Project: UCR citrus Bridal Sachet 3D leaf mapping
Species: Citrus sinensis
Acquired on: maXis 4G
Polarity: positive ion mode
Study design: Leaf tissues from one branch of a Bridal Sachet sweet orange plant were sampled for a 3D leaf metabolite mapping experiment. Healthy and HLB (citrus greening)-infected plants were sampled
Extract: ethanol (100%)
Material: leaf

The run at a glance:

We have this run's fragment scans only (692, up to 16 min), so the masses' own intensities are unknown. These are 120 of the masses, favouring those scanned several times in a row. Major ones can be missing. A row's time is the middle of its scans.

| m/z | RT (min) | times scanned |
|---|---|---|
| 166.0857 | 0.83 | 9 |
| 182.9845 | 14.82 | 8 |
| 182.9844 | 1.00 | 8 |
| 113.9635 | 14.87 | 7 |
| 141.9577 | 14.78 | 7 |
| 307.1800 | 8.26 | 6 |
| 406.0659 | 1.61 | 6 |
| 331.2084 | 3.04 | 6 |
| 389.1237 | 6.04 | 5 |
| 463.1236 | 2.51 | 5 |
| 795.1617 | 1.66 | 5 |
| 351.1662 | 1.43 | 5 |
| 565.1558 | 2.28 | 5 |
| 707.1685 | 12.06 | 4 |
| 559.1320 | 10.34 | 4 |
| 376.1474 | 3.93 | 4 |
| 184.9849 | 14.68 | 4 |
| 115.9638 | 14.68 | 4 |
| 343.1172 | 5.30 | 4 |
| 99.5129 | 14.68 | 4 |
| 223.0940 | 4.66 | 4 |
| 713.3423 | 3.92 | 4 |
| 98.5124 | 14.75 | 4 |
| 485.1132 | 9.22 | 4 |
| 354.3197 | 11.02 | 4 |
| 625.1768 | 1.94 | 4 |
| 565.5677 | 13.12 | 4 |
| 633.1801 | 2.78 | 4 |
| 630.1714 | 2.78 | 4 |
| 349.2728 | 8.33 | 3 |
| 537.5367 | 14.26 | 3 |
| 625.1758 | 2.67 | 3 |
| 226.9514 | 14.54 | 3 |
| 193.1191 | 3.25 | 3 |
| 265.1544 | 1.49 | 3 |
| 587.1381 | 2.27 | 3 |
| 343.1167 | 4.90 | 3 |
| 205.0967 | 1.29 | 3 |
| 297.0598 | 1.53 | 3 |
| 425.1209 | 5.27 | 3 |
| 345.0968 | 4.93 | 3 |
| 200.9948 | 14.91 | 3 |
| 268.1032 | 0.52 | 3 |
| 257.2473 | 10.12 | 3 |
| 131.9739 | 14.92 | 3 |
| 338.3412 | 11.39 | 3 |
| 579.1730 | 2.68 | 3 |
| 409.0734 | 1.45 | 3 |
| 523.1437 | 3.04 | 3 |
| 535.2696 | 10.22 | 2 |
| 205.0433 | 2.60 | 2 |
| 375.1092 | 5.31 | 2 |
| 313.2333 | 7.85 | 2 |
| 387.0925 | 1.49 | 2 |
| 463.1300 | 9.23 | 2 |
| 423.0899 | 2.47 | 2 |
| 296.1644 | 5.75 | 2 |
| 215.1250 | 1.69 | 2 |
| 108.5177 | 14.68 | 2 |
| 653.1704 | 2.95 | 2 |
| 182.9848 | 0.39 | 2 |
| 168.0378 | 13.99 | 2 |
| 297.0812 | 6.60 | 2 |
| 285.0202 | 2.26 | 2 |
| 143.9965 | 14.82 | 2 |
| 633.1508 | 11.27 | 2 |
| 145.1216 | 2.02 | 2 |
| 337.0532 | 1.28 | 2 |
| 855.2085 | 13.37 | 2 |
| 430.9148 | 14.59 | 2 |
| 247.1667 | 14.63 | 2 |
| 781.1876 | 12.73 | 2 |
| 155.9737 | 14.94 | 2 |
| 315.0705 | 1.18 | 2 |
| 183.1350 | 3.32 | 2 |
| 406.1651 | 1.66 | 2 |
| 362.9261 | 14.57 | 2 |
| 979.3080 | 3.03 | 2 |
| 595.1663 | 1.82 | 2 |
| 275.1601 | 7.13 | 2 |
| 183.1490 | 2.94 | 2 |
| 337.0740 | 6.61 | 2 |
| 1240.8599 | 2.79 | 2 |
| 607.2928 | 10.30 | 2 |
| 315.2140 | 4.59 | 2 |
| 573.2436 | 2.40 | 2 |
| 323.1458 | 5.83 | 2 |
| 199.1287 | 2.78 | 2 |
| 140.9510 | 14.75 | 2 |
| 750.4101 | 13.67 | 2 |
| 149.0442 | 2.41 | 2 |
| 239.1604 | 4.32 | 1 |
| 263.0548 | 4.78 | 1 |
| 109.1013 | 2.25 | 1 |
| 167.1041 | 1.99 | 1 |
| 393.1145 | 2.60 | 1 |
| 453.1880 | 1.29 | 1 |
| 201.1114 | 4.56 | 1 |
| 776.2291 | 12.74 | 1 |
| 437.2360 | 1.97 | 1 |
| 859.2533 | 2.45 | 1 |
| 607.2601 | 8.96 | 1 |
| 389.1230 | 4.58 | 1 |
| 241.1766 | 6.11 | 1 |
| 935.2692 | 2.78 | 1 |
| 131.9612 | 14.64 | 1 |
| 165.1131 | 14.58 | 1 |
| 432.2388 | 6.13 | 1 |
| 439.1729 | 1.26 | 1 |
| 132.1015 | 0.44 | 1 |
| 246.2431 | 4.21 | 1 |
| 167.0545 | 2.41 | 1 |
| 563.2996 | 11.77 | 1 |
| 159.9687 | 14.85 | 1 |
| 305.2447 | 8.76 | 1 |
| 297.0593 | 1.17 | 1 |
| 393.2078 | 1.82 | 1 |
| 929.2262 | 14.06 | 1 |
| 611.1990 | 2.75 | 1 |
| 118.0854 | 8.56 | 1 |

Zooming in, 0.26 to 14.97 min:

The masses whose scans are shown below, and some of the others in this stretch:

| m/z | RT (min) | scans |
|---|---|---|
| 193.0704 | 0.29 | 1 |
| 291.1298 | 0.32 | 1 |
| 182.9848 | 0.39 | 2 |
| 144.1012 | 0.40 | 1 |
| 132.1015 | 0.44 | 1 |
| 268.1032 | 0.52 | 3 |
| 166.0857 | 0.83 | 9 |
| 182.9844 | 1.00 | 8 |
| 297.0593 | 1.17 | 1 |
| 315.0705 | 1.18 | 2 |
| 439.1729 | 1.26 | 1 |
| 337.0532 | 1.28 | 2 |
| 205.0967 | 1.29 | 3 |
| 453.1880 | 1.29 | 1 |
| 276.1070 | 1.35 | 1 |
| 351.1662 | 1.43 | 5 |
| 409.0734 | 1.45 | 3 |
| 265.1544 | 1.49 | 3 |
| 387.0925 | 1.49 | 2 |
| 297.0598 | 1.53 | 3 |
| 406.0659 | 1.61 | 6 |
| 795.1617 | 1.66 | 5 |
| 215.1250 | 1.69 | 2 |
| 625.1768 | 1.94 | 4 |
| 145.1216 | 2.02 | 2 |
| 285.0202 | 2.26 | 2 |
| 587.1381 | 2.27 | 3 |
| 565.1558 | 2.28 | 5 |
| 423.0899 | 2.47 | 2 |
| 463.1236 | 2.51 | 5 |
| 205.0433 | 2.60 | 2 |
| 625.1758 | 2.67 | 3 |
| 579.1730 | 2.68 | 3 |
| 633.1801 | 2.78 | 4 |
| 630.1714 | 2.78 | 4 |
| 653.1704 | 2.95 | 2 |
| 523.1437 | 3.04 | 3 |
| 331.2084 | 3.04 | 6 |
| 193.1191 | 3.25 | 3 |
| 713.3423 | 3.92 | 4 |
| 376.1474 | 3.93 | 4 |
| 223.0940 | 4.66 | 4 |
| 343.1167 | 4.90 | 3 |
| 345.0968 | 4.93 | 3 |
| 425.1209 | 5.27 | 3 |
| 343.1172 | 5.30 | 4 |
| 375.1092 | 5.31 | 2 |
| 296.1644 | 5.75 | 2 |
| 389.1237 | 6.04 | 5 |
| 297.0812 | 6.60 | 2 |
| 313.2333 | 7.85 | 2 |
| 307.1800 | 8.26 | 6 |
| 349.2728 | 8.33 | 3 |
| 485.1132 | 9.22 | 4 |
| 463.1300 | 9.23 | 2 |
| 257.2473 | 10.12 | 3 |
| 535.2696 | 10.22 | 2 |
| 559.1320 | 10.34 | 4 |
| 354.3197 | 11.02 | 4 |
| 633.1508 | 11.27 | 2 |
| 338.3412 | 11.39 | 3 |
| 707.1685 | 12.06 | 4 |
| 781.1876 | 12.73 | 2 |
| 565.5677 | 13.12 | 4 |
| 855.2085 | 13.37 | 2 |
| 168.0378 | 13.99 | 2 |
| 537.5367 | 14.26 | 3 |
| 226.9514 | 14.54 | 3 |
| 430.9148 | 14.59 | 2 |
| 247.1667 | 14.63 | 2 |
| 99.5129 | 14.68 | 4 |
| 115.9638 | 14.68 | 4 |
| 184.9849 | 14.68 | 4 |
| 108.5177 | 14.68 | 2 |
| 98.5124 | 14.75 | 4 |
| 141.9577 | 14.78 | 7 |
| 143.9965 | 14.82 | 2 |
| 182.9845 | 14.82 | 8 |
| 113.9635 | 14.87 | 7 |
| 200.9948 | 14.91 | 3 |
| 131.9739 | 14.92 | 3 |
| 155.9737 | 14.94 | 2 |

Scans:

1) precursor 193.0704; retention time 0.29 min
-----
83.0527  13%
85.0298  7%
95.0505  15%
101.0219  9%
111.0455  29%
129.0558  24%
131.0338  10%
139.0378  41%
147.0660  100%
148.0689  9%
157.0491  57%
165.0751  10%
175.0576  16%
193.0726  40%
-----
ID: [M+H]+ of C7H12O6; a weak lead is Quinic acid, O=C(O)C1(O)CC(O)C(O)C(O)C1 or something close to it. A better scan would help confirm this.
Ranked candidates for C7H12O6 [M+H]+: Quinic acid, O=C(O)C1(O)CC(O)C(O)C(O)C1: 0.42; 4,5-dihydroxy-6-(hydroxymethyl)oxane-2-carboxylic acid, O=C(O)C1CC(O)C(O)C(CO)O1: 0.05; 1,2,3,4-tetrahydroxycyclohexane-1-carboxylic acid, O=C(O)C1(O)CCC(O)C(O)C1O: 0.04; something else: 0.49
Assigned peaks: 101.0219 C4H5O3+ (loss of C3H8O3); 131.0338 C5H7O4+ (loss of C2H6O2); 139.0378 C7H7O3+ (loss of 3 H2O); 147.0660 C6H11O4+ (loss of CH2O2); 157.0491 C7H9O4+ (loss of 2 H2O); 165.0751 C6H13O5+ (loss of CO)

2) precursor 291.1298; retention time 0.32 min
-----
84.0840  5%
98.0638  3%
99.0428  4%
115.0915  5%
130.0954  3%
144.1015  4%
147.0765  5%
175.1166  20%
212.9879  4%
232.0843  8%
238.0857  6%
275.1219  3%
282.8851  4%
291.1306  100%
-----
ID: Best ion formula, uncertain: C10H19N4O6+. A better scan would help confirm this.

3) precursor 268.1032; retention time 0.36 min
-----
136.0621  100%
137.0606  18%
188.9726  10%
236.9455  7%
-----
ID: Best ion formula, uncertain: C10H14N5O4+.
Assigned peaks: 136.0621 C5H6N5+ (loss of C5H8O4)

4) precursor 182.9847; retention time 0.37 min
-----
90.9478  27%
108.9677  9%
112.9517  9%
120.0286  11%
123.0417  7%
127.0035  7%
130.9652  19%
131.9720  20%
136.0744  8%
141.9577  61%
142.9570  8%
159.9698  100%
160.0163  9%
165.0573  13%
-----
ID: Likely inorganic or metal-containing ion.

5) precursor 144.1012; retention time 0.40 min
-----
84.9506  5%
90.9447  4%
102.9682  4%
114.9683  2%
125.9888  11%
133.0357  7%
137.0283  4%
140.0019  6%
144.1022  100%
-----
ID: Best ion formula, uncertain: C7H14NO2+.

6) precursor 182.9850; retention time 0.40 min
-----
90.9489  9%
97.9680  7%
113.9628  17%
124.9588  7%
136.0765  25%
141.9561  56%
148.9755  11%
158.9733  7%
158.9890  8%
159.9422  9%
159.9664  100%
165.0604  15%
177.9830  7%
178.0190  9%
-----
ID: Likely inorganic or metal-containing ion. A better scan would help confirm this.

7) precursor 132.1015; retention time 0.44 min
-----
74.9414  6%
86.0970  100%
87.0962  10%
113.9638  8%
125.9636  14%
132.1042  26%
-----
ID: [M+H]+ of C6H13NO2; a weak lead is Leucine, CC(C)CC(N)C(=O)O or something close to it. Class: Carboxylic acids and derivatives.
Assigned peaks: 86.0970 C5H12N+ (loss of CH2O2)

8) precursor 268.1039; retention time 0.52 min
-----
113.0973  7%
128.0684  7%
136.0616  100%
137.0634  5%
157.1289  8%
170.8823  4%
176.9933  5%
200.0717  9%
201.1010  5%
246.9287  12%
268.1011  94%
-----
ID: Likely formula C10H13N5O4 ([M+H]+, ion C10H14N5O4+). Class: Purine nucleosides.
Ranked candidates for C10H13N5O4 [M+H]+: Adenosine, Nc1ncnc2c1ncn2C1OC(CO)C(O)C1O: 0.33; 2-(6-aminopurin-9-yl)-5-methoxyoxolane-3,4-diol, COC1OC(n2cnc3c(N)ncnc32)C(O)C1O: 0.07; something else: 0.60
Assigned peaks: 136.0616 C5H6N5+ (loss of C5H8O4); 268.1011 C10H14N5O4+ precursor

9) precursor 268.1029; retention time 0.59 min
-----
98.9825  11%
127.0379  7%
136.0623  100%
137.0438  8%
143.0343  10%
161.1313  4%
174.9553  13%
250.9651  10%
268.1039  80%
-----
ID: Best ion formula, uncertain: C10H14N5O4+.
Ranked candidates for C10H13N5O4 [M+H]+: Adenosine, Nc1ncnc2c1ncn2C1OC(CO)C(O)C1O: 0.19; 2-(6-aminopurin-9-yl)-5-methoxyoxolane-3,4-diol, COC1OC(n2cnc3c(N)ncnc32)C(O)C1O: 0.07; something else: 0.74
Assigned peaks: 127.0379 C6H7O3+ (loss of C4H7N5O); 136.0623 C5H6N5+ (loss of C5H8O4); 137.0438 C5H5N4O+ (loss of C5H9NO3); 268.1039 C10H14N5O4+ precursor

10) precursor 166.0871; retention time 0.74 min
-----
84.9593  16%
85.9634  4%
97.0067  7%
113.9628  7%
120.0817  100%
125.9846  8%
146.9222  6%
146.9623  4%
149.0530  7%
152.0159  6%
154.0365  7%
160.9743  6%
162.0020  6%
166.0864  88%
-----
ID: Best ion formula, uncertain: C9H12NO2+.
Assigned peaks: 120.0817 C8H10N+ (loss of CH2O2); 166.0864 C9H12NO2+ precursor

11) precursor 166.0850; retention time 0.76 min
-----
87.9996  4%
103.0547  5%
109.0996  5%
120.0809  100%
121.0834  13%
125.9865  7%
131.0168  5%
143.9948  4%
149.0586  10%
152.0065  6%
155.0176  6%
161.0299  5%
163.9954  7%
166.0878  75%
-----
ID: Tentative formulas, best first: C9H12NO2+ 0.81. The first would be C9H11NO2 as [M+H]+. Under C9H12NO2+: fragment formulas: 149.0586 C9H9O2+, 120.0809 C8H10N+, 103.0547 C8H7+. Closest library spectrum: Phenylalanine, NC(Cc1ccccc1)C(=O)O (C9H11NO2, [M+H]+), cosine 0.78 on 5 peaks; too weak to name it.

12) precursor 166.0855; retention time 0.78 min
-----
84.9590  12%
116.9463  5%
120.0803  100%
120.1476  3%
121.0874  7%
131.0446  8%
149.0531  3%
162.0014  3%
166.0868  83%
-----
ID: [M+H]+ of C9H11NO2, probably Phenylalanine, NC(Cc1ccccc1)C(=O)O. Class: Carboxylic acids and derivatives. A better scan would help confirm this.
Ranked candidates for C9H11NO2 [M+H]+: Phenylalanine, NC(Cc1ccccc1)C(=O)O: 0.84; something else: 0.16
Assigned peaks: 120.0803 C8H10N+ phenylalanine immonium; 166.0868 C9H12NO2+ precursor

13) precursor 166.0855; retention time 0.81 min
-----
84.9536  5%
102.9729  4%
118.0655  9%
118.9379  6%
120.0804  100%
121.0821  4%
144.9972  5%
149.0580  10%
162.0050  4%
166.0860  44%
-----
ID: The ion is C9H12NO2+.
Assigned peaks: 118.0655 C8H8N+ (loss of CH4O2); 120.0804 C8H10N+ (loss of CH2O2); 149.0580 C9H9O2+ (loss of NH3); 166.0860 C9H12NO2+ precursor

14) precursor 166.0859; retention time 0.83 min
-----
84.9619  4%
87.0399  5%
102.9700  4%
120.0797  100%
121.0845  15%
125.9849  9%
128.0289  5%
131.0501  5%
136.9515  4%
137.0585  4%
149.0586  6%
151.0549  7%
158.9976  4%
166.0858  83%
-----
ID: [M+H]+ of C9H11NO2, probably Phenylalanine, NC(Cc1ccccc1)C(=O)O. Class: Carboxylic acids and derivatives. A better scan would help confirm this.
Ranked candidates for C9H11NO2 [M+H]+: Phenylalanine, NC(Cc1ccccc1)C(=O)O: 0.85; something else: 0.15
Assigned peaks: 120.0797 C8H10N+ phenylalanine immonium; 131.0501 C9H7O+ (loss of H2O + NH3); 137.0585 C8H9O2+ (loss of CH3N); 149.0586 C9H9O2+ (loss of NH3); 166.0858 C9H12NO2+ precursor

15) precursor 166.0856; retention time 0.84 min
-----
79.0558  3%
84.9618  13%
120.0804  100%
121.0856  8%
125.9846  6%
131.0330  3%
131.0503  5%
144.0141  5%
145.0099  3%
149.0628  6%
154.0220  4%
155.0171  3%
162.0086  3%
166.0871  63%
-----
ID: [M+H]+ of C9H11NO2: Phenylalanine, NC(Cc1ccccc1)C(=O)O. Class: Carboxylic acids and derivatives. A better scan would help confirm this.
Ranked candidates for C9H11NO2 [M+H]+: Phenylalanine, NC(Cc1ccccc1)C(=O)O: 0.92; something else: 0.08
Assigned peaks: 120.0804 C8H10N+ phenylalanine immonium; 166.0871 C9H12NO2+ precursor

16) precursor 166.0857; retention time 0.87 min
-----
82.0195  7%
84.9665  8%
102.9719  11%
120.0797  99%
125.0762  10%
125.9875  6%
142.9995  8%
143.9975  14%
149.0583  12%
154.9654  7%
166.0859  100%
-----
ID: [M+H]+ of C9H11NO2: Phenylalanine, NC(Cc1ccccc1)C(=O)O. Class: Carboxylic acids and derivatives. A better scan would help confirm this.
Ranked candidates for C9H11NO2 [M+H]+: Phenylalanine, NC(Cc1ccccc1)C(=O)O: 0.90; something else: 0.10
Assigned peaks: 120.0797 C8H10N+ phenylalanine immonium; 149.0583 C9H9O2+ (loss of NH3); 166.0859 C9H12NO2+ precursor

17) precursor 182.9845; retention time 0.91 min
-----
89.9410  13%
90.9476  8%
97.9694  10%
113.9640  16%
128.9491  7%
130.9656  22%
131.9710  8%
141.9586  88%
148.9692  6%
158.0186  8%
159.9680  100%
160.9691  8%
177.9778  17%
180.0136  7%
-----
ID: Likely inorganic or metal-containing ion.

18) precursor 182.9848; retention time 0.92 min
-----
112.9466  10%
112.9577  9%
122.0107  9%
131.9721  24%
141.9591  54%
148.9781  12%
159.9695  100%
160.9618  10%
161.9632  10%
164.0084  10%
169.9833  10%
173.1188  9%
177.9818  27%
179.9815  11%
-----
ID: Likely inorganic or metal-containing ion.

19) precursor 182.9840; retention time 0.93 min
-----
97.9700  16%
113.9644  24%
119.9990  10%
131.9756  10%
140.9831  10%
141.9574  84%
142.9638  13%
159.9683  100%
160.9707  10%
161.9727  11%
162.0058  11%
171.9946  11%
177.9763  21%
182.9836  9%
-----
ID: Likely inorganic or metal-containing ion.

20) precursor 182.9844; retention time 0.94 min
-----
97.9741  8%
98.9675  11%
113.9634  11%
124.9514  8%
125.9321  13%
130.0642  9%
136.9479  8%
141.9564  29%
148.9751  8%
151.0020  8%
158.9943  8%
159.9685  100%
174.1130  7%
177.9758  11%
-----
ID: Likely inorganic or metal-containing ion. A better scan would help confirm this.

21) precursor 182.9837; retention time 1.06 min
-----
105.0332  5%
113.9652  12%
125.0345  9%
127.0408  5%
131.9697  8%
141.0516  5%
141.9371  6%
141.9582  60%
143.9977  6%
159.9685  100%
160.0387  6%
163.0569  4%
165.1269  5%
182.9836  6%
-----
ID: Likely inorganic or metal-containing ion.

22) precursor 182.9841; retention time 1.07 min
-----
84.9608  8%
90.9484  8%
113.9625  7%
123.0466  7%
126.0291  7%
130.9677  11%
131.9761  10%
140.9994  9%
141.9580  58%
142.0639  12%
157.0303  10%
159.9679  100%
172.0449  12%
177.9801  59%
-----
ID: Likely inorganic or metal-containing ion.

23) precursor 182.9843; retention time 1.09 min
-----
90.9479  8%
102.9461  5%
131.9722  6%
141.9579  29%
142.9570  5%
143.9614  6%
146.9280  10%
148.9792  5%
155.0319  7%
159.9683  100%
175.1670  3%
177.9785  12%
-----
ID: Likely inorganic or metal-containing ion.

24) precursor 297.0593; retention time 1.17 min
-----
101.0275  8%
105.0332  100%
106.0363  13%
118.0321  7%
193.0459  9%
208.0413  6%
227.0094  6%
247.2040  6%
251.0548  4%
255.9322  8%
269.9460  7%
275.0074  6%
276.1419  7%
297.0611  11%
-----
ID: Likely formula C13H12O8 ([M+H]+, ion C13H13O8+). A better scan would help confirm this.
Ranked candidates for C13H12O8 [M+H]+: 2-(2-benzoyloxy-2-oxoethyl)-2-hydroxybutanedioic acid, O=C(O)CC(O)(CC(=O)OC(=O)c1ccccc1)C(=O)O: 0.08; 2-benzoyloxypropane-1,2,3-tricarboxylic acid, O=C(O)CC(CC(=O)O)(OC(=O)c1ccccc1)C(=O)O: 0.05; something else: 0.87
Assigned peaks: 105.0332 C7H5O+ (loss of C6H8O7); 251.0548 C12H11O6+ (loss of CH2O2); 297.0611 C13H13O8+ precursor

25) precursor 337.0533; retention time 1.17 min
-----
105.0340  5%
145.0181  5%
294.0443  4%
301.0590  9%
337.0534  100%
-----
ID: The ion is C13H14NaO9+. This ion alone may not settle the call.

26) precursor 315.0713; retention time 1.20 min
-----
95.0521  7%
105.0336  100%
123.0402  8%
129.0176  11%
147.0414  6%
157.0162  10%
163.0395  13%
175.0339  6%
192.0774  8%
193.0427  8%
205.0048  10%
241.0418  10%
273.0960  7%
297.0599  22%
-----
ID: Tentatively 2-benzoyloxy-3,4,5-trihydroxyhexanedioic acid, O=C(OC(C(=O)O)C(O)C(O)C(O)C(=O)O)c1ccccc1 (C13H14O9, [M+H]+). A better scan would help confirm this.
Ranked candidates for C13H14O9 [M+H]+: 2-benzoyloxy-3,4,5-trihydroxyhexanedioic acid, O=C(OC(C(=O)O)C(O)C(O)C(O)C(=O)O)c1ccccc1: 0.59; something else: 0.41
Assigned peaks: 105.0336 C7H5O+; 129.0176 C5H5O4+ (loss of C8H10O5); 163.0395 C9H7O3+ (loss of C4H8O6); 297.0599 C13H13O8+ (loss of H2O)

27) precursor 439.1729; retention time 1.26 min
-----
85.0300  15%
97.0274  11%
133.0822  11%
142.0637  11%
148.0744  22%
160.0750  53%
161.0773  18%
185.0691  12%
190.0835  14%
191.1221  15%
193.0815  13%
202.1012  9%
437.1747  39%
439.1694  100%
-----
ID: Likely formula C20H26N2O9 ([M+H]+, ion C20H27N2O9+). A better scan would help confirm this.
Ranked candidates for C20H26N2O9 [M+H]+: CNCCc1c[nH]c2ccc(OC3OC(COC(=O)CC(=O)O)C(O)C(O)C3O)cc12 (in silico): 0.16; something else: 0.84
Assigned peaks: 97.0274 C5H5O2+; 142.0637 C10H8N+; 148.0744 C9H10NO+; 160.0750 C10H10NO+; 185.0691 C11H9N2O+; 193.0815 C6H13N2O5+; 439.1694 C20H27N2O9+ precursor

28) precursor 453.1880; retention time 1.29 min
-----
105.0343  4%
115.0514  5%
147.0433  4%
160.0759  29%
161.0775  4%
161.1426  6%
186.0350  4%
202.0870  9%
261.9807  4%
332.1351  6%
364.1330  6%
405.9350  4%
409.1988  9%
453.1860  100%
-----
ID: Likely formula C21H28N2O9 ([M+H]+, ion C21H29N2O9+). A better scan would help confirm this.
Ranked candidates for C21H28N2O9 [M+H]+: CN(C)CCc1c[nH]c2ccc(OC3OC(COC(=O)CC(=O)O)C(O)C(O)C3O)cc12 (in silico): 0.10; CN(C)CCc1c[nH]c2cccc(OC3OC(COC(=O)CC(=O)O)C(O)C(O)C3O)c12 (in silico): 0.05; something else: 0.85
Assigned peaks: 105.0343 C7H5O+; 147.0433 C9H7O2+; 160.0759 C10H10NO+; 202.0870 C12H12NO2+; 409.1988 C20H29N2O7+ (loss of CO2); 453.1860 C21H29N2O9+ precursor

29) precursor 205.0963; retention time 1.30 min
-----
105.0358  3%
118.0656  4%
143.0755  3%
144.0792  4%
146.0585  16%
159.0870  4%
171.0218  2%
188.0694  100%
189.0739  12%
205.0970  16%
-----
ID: [M+H]+ of C11H12N2O2, probably Tryptophan, NC(Cc1c[nH]c2ccccc12)C(=O)O. Class: Indoles and derivatives. A better scan would help confirm this.
Ranked candidates for C11H12N2O2 [M+H]+: Tryptophan, NC(Cc1c[nH]c2ccccc12)C(=O)O: 0.72; something else: 0.28
Assigned peaks: 144.0792 C10H10N+ (loss of CH3NO2); 146.0585 C9H8NO+ (loss of C2H5NO); 188.0694 C11H10NO2+ (loss of NH3); 205.0970 C11H13N2O2+ precursor

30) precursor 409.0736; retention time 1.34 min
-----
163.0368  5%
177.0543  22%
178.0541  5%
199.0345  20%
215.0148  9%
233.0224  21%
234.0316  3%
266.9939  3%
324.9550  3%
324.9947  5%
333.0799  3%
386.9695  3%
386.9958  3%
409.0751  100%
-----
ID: Likely formula C16H18O11 ([M+Na]+, ion C16H18NaO11+).
Ranked candidates for C16H18O11 [M+Na]+: O-Feruloylgalactaric acid, COc1cc(C=CC(=O)OC(C(=O)O)C(O)C(O)C(O)C(=O)O)ccc1O: 0.33; something else: 0.67
Assigned peaks: 177.0543 C10H9O3+; 199.0345 C10H8NaO3+; 215.0148 C6H8NaO7+ (loss of C10H10O4); 409.0751 C16H18NaO11+ precursor

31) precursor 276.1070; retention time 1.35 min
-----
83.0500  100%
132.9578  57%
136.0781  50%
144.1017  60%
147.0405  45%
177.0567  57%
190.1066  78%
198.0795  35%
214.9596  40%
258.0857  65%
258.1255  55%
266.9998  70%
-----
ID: Best ion formula, uncertain: C11H18NO7+. A better scan would help confirm this.

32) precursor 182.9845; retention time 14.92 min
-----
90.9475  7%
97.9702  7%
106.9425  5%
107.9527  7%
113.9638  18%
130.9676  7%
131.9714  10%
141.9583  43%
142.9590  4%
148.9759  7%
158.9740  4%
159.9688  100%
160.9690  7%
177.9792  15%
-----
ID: Likely inorganic or metal-containing ion.

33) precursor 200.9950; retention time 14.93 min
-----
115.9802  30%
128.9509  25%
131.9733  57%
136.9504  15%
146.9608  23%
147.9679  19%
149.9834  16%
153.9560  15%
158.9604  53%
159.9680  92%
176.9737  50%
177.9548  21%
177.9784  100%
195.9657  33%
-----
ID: Likely inorganic or metal-containing ion.

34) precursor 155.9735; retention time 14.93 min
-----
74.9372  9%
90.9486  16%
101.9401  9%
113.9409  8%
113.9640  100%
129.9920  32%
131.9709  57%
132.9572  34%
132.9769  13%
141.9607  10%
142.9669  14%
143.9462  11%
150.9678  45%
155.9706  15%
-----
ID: Likely iron adduct ion: FeC4H6NO2+.

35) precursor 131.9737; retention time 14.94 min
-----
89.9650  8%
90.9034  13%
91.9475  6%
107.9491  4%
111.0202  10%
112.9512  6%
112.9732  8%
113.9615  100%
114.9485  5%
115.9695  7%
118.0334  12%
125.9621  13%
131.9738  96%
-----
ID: Likely inorganic or metal-containing ion. A better scan would help confirm this.

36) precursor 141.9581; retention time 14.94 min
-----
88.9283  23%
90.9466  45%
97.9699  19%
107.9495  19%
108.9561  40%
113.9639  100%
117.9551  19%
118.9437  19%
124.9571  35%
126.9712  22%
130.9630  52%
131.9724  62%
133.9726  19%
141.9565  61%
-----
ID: Likely inorganic or metal-containing ion.

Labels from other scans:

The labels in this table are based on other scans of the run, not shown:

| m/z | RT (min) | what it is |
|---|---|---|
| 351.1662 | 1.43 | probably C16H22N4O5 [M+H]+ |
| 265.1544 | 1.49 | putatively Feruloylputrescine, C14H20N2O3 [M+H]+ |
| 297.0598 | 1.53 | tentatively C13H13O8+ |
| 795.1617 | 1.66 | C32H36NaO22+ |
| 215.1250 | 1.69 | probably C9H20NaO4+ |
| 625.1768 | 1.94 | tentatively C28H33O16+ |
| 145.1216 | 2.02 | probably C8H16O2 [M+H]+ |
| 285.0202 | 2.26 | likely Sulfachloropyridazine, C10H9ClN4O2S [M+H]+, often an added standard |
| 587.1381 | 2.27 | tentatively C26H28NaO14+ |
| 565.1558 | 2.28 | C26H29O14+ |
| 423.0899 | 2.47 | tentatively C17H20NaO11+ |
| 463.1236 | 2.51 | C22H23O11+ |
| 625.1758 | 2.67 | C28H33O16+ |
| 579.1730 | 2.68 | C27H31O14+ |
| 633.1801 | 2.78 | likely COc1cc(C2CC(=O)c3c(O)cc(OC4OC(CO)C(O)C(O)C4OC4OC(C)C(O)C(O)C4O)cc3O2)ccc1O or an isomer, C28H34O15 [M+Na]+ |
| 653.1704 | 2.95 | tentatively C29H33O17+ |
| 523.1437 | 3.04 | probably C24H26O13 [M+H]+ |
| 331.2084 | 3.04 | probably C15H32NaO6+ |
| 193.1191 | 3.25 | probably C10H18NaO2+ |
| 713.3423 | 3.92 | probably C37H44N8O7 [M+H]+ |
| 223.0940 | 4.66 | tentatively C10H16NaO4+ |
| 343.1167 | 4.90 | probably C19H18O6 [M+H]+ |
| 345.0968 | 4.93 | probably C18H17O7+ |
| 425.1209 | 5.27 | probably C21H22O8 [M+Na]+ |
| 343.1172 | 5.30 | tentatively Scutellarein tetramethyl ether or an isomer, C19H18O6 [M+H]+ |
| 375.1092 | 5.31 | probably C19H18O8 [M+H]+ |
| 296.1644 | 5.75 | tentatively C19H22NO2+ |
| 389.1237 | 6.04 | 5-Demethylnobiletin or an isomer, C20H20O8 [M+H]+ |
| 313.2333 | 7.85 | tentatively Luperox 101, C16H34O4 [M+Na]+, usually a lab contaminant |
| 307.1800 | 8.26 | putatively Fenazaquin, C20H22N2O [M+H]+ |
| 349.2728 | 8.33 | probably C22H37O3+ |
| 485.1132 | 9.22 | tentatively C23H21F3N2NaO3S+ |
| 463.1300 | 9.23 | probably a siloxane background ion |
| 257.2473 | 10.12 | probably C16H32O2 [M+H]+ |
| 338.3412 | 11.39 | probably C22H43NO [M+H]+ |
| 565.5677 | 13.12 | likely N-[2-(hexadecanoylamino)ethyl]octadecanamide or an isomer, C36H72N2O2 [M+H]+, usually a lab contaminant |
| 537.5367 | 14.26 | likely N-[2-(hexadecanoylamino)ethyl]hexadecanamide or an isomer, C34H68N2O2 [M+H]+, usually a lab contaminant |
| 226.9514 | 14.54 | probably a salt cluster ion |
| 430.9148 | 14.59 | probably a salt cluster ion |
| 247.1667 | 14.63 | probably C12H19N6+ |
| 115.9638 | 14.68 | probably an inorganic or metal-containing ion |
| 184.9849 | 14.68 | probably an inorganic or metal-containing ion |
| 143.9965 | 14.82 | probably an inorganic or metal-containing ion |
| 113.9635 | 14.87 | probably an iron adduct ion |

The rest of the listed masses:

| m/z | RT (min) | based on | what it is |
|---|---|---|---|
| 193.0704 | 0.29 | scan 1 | tentatively Quinic acid or an isomer, C7H12O6 [M+H]+ |
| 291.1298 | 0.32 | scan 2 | tentatively C10H19N4O6+ |
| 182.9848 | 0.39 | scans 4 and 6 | probably an inorganic or metal-containing ion |
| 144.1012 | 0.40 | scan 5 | tentatively C7H14NO2+ |
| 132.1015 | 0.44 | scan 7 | tentatively Leucine or an isomer, C6H13NO2 [M+H]+ |
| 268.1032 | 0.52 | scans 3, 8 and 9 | probably C10H13N5O4 [M+H]+ |
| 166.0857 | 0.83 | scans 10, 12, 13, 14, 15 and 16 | likely Phenylalanine, C9H11NO2 [M+H]+ |
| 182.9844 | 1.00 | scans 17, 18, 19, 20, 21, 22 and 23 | probably an inorganic or metal-containing ion |
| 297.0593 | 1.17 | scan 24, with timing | probably [M+H-H2O]+ of the molecule that gives 315.0705 (C13H14O9) |
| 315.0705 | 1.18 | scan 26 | tentatively 2-benzoyloxy-3,4,5-trihydroxyhexanedioic acid, C13H14O9 [M+H]+ |
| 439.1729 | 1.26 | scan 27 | probably C20H26N2O9 [M+H]+ |
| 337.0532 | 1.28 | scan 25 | probably C13H14NaO9+ |
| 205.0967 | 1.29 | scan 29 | likely Tryptophan, C11H12N2O2 [M+H]+ |
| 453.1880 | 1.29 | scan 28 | probably C21H28N2O9 [M+H]+ |
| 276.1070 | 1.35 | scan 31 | tentatively C11H18NO7+ |
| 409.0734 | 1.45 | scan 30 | probably C16H18O11 [M+Na]+ |
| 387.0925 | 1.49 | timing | probably [M+H]+ of the molecule that gives 409.0734 (C16H18O11) |
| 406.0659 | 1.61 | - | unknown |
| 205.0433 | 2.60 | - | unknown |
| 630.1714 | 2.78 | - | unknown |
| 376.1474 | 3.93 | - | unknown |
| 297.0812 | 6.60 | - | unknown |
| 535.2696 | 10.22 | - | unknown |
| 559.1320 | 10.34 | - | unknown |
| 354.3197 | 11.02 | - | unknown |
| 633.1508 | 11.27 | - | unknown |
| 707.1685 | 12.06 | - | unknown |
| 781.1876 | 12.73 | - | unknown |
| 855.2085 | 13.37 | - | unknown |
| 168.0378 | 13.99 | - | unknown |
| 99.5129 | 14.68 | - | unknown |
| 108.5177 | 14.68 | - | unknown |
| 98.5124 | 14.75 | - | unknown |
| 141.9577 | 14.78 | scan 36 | probably an inorganic or metal-containing ion |
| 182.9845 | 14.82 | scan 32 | probably an inorganic or metal-containing ion |
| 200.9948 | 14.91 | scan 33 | probably an inorganic or metal-containing ion |
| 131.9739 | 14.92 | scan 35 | probably an inorganic or metal-containing ion |
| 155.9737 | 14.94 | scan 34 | probably an iron adduct ion |

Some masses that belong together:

- At 1.18 min, 2 masses probably come from one molecule, tentatively 2-benzoyloxy-3,4,5-trihydroxyhexanedioic acid (C13H14O9): 315.0705 [M+H]+ and 297.0593 [M+H-H2O]+.
- At 1.45 min, 2 masses probably come from one molecule, C16H18O11: 409.0734 [M+Na]+ and 387.0925 [M+H]+.